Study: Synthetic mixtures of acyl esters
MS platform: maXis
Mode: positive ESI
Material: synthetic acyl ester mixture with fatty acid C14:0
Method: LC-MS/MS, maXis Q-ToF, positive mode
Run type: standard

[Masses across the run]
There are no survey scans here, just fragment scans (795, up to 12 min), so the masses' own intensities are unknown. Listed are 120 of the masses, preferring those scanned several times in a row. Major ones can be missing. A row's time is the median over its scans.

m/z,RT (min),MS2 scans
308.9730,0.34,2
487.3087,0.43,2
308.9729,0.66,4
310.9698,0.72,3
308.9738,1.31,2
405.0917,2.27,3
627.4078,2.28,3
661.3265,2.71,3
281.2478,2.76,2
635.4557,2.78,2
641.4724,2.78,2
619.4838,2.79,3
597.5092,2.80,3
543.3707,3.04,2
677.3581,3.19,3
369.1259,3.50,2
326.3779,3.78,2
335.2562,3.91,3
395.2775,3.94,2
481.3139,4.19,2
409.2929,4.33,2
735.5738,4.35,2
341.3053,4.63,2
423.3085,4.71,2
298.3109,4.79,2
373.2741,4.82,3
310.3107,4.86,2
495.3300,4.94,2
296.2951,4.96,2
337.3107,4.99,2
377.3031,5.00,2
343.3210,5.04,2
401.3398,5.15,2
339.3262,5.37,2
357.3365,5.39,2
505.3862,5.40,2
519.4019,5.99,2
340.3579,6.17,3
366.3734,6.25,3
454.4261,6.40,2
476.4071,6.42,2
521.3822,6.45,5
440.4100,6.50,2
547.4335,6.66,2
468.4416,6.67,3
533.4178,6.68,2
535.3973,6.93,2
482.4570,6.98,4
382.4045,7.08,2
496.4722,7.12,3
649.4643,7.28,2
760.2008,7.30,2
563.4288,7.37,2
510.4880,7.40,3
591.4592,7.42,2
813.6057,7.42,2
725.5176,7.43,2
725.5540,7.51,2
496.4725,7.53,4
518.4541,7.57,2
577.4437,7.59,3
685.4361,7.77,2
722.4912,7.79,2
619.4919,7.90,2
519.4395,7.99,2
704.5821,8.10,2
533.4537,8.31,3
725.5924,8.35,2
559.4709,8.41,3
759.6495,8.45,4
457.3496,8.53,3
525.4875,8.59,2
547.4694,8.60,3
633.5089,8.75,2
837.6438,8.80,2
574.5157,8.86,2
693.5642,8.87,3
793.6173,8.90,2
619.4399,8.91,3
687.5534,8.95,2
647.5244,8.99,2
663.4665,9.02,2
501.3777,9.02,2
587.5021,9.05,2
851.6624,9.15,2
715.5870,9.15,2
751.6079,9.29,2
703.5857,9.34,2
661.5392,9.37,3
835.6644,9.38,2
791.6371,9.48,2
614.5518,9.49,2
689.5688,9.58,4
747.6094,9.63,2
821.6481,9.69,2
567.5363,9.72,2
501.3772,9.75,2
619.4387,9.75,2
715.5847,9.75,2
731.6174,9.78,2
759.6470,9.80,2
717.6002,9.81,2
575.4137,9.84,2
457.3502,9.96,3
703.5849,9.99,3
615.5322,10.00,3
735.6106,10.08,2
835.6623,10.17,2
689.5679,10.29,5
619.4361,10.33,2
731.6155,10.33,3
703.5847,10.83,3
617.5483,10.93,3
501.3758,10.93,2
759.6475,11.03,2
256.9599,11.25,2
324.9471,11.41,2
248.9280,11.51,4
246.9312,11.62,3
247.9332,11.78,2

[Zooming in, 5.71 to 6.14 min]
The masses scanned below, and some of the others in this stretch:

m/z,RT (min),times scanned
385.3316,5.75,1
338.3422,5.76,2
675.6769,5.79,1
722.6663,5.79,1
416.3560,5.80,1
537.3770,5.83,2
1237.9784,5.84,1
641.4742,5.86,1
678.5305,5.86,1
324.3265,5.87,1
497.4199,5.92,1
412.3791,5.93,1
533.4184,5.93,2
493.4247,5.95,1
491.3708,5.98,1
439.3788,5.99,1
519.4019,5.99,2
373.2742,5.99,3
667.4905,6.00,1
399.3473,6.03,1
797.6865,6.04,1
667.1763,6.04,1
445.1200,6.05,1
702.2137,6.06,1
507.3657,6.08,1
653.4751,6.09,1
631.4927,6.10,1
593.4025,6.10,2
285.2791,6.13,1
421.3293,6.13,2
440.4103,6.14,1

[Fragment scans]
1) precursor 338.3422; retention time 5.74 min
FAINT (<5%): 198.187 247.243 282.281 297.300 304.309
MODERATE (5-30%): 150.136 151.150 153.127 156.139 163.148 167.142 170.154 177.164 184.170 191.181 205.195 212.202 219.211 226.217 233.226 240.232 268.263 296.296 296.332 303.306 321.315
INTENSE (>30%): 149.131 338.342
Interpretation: The ion is C22H44NO+. Estimated probability 1.00.
Peak formulas, by exact mass: 153.127: C10H17O+ | 156.139: C9H18NO+ | 163.148: C12H19+ | 167.142: C11H19O+ | 170.154: C10H20NO+ | 177.164: C13H21+ | 184.170: C11H22NO+ | 212.202: C13H26NO+ | 226.217: C14H28NO+ | 240.232: C15H30NO+ loss of C7H14 | 268.263: C17H34NO+ loss of C5H10 | 296.296: C19H38NO+ loss of C3H6 | 321.315: C22H41O+ loss of NH3 | 338.342: C22H44NO+ (precursor)

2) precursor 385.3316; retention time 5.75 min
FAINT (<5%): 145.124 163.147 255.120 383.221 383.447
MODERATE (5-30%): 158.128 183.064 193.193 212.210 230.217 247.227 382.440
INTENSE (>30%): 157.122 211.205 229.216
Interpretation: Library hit: 3-hydroxy nonanoic acid-C14:0; C23H44O4; [M+H]+; CCCCCCCCCCCCCC(=O)OC(CCCCCC)CC(=O)O. Chain isomers are possible.
Peak formulas, by exact mass: 157.122: C9H17O2+ | 211.205: C14H27O+ | 229.216: C14H29O2+ | 247.227: C14H31O3+

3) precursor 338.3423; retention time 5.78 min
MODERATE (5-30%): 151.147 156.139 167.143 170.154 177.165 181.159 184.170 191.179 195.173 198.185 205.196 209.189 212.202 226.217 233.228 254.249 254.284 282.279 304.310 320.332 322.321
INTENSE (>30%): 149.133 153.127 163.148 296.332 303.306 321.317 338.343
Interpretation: C22H44NO+; most likely C22H43NO as [M+H]+. No structure assigned. Estimated probability 0.99.
Peak formulas, by exact mass: 149.133: C11H17+ | 151.147: C11H19+ | 153.127: C10H17O+ | 156.139: C9H18NO+ | 163.148: C12H19+ | 167.143: C11H19O+ | 170.154: C10H20NO+ | 181.159: C12H21O+ | 184.170: C11H22NO+ | 198.185: C12H24NO+ | 209.189: C14H25O+ | 226.217: C14H28NO+ | 254.249: C16H32NO+ loss of C6H12 | 254.284: C17H36N+ loss of C5H8O | 282.279: C18H36NO+ loss of C4H8 | 296.332: C20H42N+ loss of C2H2O | 320.332: C22H42N+ loss of H2O | 338.343: C22H44NO+ (precursor)

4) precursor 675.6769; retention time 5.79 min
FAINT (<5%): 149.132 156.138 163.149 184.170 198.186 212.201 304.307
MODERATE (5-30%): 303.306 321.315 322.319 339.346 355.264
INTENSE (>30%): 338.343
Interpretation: Elutes with scan 3, and the two masses fit one molecule, C22H43NO, as [M+H]+ there and [2M+H]+ here. That would make the ion C44H87N2O2+.

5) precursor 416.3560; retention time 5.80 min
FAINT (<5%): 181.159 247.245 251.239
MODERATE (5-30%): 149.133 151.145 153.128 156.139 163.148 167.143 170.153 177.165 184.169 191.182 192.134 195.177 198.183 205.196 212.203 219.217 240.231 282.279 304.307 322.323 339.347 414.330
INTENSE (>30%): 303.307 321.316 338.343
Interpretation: Low-mass fragments fit 167.143 C11H19O+, 163.148 C12H19+, 156.139 C9H18NO+, 149.133 C11H17+.

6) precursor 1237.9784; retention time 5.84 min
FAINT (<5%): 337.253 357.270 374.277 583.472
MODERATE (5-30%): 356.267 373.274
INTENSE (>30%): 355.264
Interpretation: C76H133O12+; most likely C38H66O6 as [2M+H]+. No structure assigned. This ion alone may not settle the call. Estimated probability 0.72.
Peak formulas, by exact mass: 355.264: C24H35O2+ | 373.274: C24H37O3+

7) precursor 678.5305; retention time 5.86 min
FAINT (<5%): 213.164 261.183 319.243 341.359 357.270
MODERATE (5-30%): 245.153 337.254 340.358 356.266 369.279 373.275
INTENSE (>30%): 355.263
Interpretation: Tentative composition C40H72NO7+. This ion alone may not settle the call. Estimated probability 0.63.
Peak formulas, by exact mass: 245.153: C16H21O2+ | 340.358: C22H46NO+ | 355.263: C24H35O2+ | 369.279: C25H37O2+

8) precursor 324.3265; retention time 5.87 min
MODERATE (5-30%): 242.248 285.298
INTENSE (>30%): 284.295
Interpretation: Tentative composition C21H42NO+. Estimated probability 0.71.
Peak formulas, by exact mass: 242.248: C15H32NO+ loss of C6H10 | 284.295: C18H38NO+ loss of C3H4

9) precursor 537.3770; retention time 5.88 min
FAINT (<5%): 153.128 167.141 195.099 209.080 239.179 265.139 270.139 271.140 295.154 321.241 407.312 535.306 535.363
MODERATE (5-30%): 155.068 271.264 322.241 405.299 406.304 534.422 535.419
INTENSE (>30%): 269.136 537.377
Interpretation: C29H54NaO7+; most likely C29H54O7 as [M+Na]+. No structure assigned.

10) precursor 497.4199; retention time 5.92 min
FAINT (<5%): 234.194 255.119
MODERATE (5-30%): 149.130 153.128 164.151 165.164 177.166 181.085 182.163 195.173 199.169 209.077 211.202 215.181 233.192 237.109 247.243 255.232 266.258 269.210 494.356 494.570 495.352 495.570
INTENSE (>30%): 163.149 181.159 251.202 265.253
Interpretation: Tentative composition C30H57O5+. Estimated probability 0.54.
Peak formulas, by exact mass: 153.128: C10H17O+ | 163.149: C12H19+ | 165.164: C12H21+ | 181.159: C12H21O+ | 199.169: C12H23O2+ | 255.232: C16H31O2+ | 265.253: C18H33O+ | 269.210: C16H29O3+

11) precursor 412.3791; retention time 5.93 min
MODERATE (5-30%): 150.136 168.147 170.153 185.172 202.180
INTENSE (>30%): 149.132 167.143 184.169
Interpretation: C25H50NO3+; most likely C25H49NO3 as [M+H]+. No structure assigned. Estimated probability 0.94.
Peak formulas, by exact mass: 149.132: C11H17+ | 167.143: C11H19O+ | 184.169: C11H22NO+ | 202.180: C11H24NO2+
Structure candidates for C25H49NO3 [M+H]+, most likely first: 0.10 CCCCCCCCCCCCCC(=O)NCCCCCCCCCCC(=O)O (in silico) | 0.09 CCCCCCCCCCCCCC(=O)OC(CCCCCCCC)CC(N)=O (in silico) | 0.81 other

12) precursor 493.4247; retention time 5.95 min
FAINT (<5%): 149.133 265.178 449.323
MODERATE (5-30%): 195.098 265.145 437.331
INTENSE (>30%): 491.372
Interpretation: Tentative composition C31H57O4+. A better scan would help confirm this. Much of the strong signal is not assigned to this ion.

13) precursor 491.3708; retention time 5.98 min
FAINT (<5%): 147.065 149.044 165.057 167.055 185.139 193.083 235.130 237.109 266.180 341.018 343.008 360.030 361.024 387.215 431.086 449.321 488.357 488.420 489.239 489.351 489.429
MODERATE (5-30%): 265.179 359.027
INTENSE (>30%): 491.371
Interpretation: Tentative composition C28H52NaO5+. This ion alone may not settle the call.

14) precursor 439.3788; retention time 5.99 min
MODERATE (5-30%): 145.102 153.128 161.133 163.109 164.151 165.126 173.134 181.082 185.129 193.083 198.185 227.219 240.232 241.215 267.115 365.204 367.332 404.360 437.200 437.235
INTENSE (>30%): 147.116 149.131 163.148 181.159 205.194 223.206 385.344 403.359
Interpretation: [M+H]+ of C27H50O4; probably C=CCCCCCCCCCC(=O)OCCCCCCCCCCCCCCC(=O)O or a near isomer. Estimated probability 0.87.
Peak formulas, by exact mass: 145.102: C11H13+ | 147.116: C11H15+ | 149.131: C11H17+ | 153.128: C10H17O+ | 161.133: C12H17+ | 163.148: C12H19+ | 181.159: C12H21O+ | 223.206: C15H27O+
Structure candidates for C27H50O4 [M+H]+, most likely first: 0.43 C=CCCCCCCCCCC(=O)OCCCCCCCCCCCCCCC(=O)O | 0.11 15-[(Z)-dodec-5-enoyl]oxypentadecanoic acid, CCCCCCC=CCCCC(=O)OCCCCCCCCCCCCCCC(=O)O | 0.04 7-[(Z)-pentadec-9-enoyl]oxydodecanoic acid, CCCCCC=CCCCCCCCC(=O)OC(CCCCC)CCCCCC(=O)O | 0.42 other

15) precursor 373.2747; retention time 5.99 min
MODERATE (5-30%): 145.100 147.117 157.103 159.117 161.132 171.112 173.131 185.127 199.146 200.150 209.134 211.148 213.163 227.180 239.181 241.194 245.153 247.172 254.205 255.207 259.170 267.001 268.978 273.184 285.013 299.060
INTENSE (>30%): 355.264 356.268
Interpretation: C24H37O3+; most likely C24H36O3 as [M+H]+. No structure assigned. Estimated probability 0.94.
Peak formulas, by exact mass: 147.117: C11H15+ | 159.117: C12H15+ | 161.132: C12H17+ | 173.131: C13H17+ | 211.148: C16H19+ | 213.163: C16H21+ | 227.180: C17H23+ | 245.153: C16H21O2+ | 259.170: C17H23O2+ | 273.184: C18H25O2+ | 355.264: C24H35O2+ loss of H2O

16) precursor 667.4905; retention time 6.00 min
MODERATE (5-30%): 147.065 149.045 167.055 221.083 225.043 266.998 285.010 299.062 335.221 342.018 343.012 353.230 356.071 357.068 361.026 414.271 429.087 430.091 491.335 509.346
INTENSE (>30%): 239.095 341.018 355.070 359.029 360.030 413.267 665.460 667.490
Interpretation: Reads as siloxane background ion. Estimated probability 0.95.

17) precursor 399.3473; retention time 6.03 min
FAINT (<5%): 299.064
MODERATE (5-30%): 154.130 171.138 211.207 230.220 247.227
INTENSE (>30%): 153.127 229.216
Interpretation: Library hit: 3-hydroxy decanoic acid-C14:0; C24H46O4; [M+H]+; CCCCCCCCCCCCCC(=O)OC(CCCCCCC)CC(=O)O. The spectrum does not place double bonds or branches.
Peak formulas, by exact mass: 153.127: C10H17O+ | 171.138: C10H19O2+ | 229.216: C14H29O2+ | 247.227: C14H31O3+

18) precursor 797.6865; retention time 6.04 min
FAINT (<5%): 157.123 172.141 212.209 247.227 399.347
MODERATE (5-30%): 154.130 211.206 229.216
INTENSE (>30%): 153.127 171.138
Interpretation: Comes out with scan 17, and together they fit one molecule, C24H46O4, as [M+H]+ there and [2M+H]+ here. [2M+H]+ of C24H46O4; a weak lead is 3-hydroxy decanoic acid-C14:0, CCCCCCCCCCCCCC(=O)OC(CCCCCCC)CC(=O)O or something close to it. This ion alone may not settle the call. Estimated probability 0.61.
Peak formulas, by exact mass: 153.127: C10H17O+ | 157.123: C9H17O2+ | 171.138: C10H19O2+ | 211.206: C14H27O+ | 229.216: C14H29O2+ | 247.227: C14H31O3+

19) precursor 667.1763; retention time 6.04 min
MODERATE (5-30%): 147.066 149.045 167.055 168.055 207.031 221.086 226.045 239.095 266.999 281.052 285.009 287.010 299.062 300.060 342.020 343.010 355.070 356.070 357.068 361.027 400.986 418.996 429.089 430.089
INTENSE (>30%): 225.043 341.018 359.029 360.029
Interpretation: Reads as siloxane background ion. Estimated probability 0.95.

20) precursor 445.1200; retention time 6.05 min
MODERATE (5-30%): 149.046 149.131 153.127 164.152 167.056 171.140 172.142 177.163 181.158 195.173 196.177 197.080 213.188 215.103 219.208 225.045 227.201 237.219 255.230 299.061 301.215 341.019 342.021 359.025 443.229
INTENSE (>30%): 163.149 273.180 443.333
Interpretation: Reads as siloxane background ion. A better scan would help confirm this. Estimated probability 0.90.

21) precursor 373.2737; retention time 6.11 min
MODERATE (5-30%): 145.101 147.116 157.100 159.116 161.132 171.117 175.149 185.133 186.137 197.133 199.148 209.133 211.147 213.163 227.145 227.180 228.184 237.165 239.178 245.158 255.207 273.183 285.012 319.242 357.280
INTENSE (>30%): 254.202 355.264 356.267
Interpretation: C24H37O3+; most likely C24H36O3 as [M+H]+. No structure assigned. Estimated probability 0.94.
Peak formulas, by exact mass: 145.101: C11H13+ | 147.116: C11H15+ | 157.100: C12H13+ | 159.116: C12H15+ | 161.132: C12H17+ | 171.117: C13H15+ | 175.149: C13H19+ | 185.133: C14H17+ | 197.133: C15H17+ | 199.148: C15H19+ | 211.147: C16H19+ | 213.163: C16H21+ | 227.180: C17H23+ | 254.202: C19H26+• | 319.242: C24H31+ loss of 3 H2O | 355.264: C24H35O2+ loss of H2O

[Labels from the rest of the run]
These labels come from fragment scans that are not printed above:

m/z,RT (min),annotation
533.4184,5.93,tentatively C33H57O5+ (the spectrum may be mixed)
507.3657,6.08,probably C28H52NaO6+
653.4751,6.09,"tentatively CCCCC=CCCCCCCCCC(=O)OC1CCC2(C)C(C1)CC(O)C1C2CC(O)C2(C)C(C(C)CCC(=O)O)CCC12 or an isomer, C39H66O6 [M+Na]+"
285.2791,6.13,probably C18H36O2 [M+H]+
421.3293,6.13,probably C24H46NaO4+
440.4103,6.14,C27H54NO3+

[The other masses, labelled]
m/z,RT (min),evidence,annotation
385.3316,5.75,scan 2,"putatively 3-hydroxy nonanoic acid-C14:0 or an isomer, C23H44O4 [M+H]+"
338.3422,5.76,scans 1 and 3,probably C22H43NO [M+H]+
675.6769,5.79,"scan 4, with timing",probably [2M+H]+ of the molecule that gives 338.3422 (C22H43NO)
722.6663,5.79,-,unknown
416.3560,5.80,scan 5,unknown
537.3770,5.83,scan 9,probably C29H54O7 [M+Na]+
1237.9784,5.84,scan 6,probably C38H66O6 [2M+H]+
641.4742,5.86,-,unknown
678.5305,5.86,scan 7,tentatively C40H72NO7+
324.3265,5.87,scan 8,tentatively C21H42NO+
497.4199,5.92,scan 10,tentatively C30H57O5+
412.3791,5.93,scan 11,probably C25H49NO3 [M+H]+
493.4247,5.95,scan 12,tentatively C31H57O4+ (the spectrum may be mixed)
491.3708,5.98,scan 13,tentatively C28H52NaO5+
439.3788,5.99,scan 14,"likely C=CCCCCCCCCCC(=O)OCCCCCCCCCCCCCCC(=O)O or an isomer, C27H50O4 [M+H]+"
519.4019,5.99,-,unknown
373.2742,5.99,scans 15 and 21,probably C24H36O3 [M+H]+
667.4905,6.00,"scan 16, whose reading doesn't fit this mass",unknown
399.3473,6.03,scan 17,"putatively 3-hydroxy decanoic acid-C14:0 or an isomer, C24H46O4 [M+H]+"
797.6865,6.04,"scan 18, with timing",probably [2M+H]+ of the molecule that gives 399.3473 (putatively 3-hydroxy decanoic acid-C14:0 or an isomer)
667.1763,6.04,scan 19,probably a siloxane background ion
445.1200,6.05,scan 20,probably a siloxane background ion
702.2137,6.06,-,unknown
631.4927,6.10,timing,probably [M+H]+ of the molecule that gives 653.4751 (C39H66O6)
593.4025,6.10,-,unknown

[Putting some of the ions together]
- At 5.76 min, 2 masses probably come from one molecule, C22H43NO: 338.3422 [M+H]+ and 675.6769 [2M+H]+.
- At 6.03 min, 2 masses probably come from one molecule, putatively 3-hydroxy decanoic acid-C14:0 or an isomer (C24H46O4): 399.3473 [M+H]+ and 797.6865 [2M+H]+.
- At 6.09 min, 2 masses probably come from one molecule, tentatively CCCCC=CCCCCCCCCC(=O)OC1CCC2(C)C(C1)CC(O)C1C2CC(O)C2(C)C(C(C)CCC(=O)O)CCC12 or an isomer (C39H66O6): 653.4751 [M+Na]+ and 631.4927 [M+H]+.